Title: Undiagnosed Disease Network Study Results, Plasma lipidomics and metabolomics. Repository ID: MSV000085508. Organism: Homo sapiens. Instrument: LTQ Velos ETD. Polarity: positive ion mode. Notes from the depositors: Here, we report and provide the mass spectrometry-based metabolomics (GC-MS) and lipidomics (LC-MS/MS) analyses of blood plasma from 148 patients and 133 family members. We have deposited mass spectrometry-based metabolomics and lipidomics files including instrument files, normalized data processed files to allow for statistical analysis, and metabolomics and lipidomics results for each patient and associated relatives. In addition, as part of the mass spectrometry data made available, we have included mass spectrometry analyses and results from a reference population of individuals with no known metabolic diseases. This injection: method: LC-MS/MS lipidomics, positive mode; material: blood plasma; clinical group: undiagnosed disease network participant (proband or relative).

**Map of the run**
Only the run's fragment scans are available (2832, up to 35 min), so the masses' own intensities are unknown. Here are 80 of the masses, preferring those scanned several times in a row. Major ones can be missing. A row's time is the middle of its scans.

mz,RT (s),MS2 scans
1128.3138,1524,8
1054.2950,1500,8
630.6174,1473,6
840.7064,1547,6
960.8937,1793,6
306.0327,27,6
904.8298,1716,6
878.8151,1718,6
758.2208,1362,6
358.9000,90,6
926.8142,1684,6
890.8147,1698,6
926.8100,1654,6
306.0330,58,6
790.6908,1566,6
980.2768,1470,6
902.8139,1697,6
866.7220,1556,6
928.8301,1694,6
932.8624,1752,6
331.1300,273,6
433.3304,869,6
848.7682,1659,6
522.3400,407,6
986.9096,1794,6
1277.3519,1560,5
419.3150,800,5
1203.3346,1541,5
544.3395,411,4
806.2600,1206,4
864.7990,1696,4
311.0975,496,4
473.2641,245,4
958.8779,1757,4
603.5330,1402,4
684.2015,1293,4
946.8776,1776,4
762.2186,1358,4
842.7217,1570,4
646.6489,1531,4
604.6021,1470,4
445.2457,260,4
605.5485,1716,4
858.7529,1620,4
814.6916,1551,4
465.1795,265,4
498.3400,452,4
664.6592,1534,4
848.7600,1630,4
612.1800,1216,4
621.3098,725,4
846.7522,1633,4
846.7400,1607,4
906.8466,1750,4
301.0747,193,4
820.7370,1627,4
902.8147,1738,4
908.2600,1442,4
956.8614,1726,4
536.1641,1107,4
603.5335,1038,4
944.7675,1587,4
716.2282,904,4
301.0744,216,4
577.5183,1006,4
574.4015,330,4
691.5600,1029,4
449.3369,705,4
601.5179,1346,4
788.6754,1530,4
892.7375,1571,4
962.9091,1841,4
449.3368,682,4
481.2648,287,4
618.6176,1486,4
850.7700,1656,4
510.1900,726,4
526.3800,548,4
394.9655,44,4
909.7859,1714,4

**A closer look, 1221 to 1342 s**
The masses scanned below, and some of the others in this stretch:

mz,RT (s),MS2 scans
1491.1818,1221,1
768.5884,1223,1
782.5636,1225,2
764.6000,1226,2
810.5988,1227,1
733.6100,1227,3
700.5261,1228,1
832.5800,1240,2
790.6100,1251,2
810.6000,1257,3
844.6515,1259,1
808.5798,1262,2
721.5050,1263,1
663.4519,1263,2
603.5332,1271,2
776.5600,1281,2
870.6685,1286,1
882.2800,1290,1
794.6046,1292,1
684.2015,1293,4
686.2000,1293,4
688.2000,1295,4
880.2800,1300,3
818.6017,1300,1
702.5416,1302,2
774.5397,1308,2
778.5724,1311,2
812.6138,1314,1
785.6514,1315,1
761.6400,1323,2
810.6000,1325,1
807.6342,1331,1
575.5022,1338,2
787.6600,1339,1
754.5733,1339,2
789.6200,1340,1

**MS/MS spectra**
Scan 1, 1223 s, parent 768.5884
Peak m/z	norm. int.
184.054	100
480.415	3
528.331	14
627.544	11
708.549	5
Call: Best ion formula, uncertain: C44H83NO7P+. This scan alone may not settle the call.

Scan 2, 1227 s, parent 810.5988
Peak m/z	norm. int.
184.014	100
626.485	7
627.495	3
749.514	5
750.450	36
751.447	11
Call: Ion formula C46H85NO8P+; adduct and structure open. (p = 0.91)

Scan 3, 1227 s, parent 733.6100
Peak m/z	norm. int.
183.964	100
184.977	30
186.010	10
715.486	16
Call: Formula candidates: C42H86O7P+ 0.10.

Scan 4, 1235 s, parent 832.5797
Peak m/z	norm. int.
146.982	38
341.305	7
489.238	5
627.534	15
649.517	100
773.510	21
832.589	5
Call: A weak lead: PC 38:4, C46H84NO8P, [M+Na]+. (p = 0.50).
Peak assignments: 146.982 C2H5NaO4P+ | 341.305 C21H41O3+ | 489.238 C25H39NaO6P+ | 773.510 C43H75NaO8P+ (loss of C3H9N) | 832.589 precursor

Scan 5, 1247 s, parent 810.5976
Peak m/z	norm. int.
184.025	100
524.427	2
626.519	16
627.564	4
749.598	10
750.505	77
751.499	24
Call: Best ion formula, uncertain: C46H85NO8P+. This scan alone may not settle the call.

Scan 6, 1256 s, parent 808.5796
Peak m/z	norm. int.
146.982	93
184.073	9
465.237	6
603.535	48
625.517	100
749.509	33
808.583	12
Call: Likely formula C44H84NO8P ([M+Na]+, ion C44H84NNaO8P+). (p = 0.70). Likely class: Glycerophospholipids.
Peak assignments: 146.982 C2H5NaO4P+ | 465.237 C23H39NaO6P+ | 749.509 C41H75NaO8P+ (loss of C3H9N) | 808.583 precursor

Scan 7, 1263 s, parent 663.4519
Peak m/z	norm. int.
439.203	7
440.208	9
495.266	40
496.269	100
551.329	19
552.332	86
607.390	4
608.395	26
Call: Likely Tris(2,4-di-tert-butylphenyl)phosphate, CC(C)(C)c1ccc(OP(=O)(Oc2ccc(C(C)(C)C)cc2C(C)(C)C)Oc2ccc(C(C)(C)C)cc2C(C)(C)C)c(C(C)(C)C)c1 (C42H63O4P, [M+H]+).

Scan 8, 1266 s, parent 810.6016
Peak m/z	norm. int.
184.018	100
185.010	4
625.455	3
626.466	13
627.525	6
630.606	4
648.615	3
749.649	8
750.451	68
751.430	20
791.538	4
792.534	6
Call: Best ion formula, uncertain: C46H85NO8P+. This scan alone may not settle the call. Much of the strong signal is not assigned to this ion.

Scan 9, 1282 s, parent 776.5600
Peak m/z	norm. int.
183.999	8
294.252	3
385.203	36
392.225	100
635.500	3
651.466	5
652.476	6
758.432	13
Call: Ion formula C45H79NO7P+; adduct and structure open. (p = 0.97). Likely class: Glycerophospholipids. This scan alone may not settle the call.
Peak assignments: 385.203 C26H27NO2+•

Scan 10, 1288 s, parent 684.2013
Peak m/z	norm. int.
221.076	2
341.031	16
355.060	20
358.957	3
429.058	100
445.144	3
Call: Reads as siloxane background ion. This scan alone may not settle the call. (p = 0.93)

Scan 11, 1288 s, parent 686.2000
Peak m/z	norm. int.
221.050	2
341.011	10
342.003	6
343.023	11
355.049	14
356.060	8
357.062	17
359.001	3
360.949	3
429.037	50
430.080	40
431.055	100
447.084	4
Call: Reads as siloxane background ion. This scan alone may not settle the call. (p = 0.93)

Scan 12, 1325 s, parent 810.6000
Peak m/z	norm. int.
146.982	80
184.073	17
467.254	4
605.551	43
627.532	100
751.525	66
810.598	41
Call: Best ion formula, uncertain: C44H86NNaO8P+. This scan alone may not settle the call. (p = 0.85).
Peak assignments: 146.982 C2H5NaO4P+ | 467.254 C23H41NaO6P+ | 605.551 C39H73O4+ | 751.525 C41H77NaO8P+ (loss of C3H9N) | 810.598 precursor

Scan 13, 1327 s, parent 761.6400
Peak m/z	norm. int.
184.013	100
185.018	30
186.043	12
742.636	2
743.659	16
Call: Best ion formula, uncertain: C43H88N2O6P+. What was isolated is the M+2 isotope of that ion. (p = 0.55)

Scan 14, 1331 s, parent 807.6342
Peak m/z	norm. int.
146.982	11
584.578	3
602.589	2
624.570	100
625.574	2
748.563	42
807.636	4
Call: A weak lead: SM 40:2;O2, C45H89N2O6P, [M+Na]+. (p = 0.51).
Peak assignments: 146.982 C2H5NaO4P+ | 748.563 C42H80NNaO6P+ (loss of C3H9N) | 807.636 precursor

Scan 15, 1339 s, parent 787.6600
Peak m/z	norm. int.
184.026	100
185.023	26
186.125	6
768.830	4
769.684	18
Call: Best ion formula, uncertain: C45H90N2O6P+. What was isolated is the M+2 isotope of that ion.

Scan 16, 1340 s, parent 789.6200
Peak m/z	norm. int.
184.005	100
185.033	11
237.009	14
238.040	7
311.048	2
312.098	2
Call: Best ion formula, uncertain: C44H87NO8P+. What was isolated is the M+1 isotope of that ion.

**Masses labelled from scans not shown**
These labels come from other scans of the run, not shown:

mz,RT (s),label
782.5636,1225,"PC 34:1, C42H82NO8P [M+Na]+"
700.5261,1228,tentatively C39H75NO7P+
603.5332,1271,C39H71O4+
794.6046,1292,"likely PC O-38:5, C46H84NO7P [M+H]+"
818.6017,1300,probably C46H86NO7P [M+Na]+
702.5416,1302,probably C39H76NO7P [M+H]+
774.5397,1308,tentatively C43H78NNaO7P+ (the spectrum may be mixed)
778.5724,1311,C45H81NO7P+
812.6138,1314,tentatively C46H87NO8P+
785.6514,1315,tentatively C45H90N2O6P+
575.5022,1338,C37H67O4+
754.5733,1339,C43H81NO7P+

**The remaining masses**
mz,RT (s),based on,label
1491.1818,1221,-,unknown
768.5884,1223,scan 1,tentatively C44H83NO7P+
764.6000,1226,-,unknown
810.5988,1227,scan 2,C46H85NO8P+
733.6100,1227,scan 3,unknown
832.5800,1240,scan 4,"tentatively PC 38:4, C46H84NO8P [M+Na]+"
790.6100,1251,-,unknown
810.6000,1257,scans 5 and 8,tentatively C46H85NO8P+
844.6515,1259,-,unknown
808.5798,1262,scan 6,probably C44H84NO8P [M+Na]+
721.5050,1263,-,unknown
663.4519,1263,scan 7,"likely Tris(2,4-di-tert-butylphenyl)phosphate, C42H63O4P [M+H]+, usually a lab contaminant"
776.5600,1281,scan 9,probably C45H79NO7P+
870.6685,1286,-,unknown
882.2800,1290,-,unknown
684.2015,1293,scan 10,probably a siloxane background ion
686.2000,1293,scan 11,probably a siloxane background ion
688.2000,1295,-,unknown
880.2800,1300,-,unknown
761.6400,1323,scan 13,perhaps an isotope peak of C43H88N2O6P+
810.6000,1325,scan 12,tentatively C44H86NNaO8P+
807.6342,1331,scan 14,"tentatively SM 40:2;O2, C45H89N2O6P [M+Na]+"
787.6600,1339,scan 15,perhaps an isotope peak of C45H90N2O6P+
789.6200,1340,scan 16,perhaps an isotope peak of C44H87NO8P+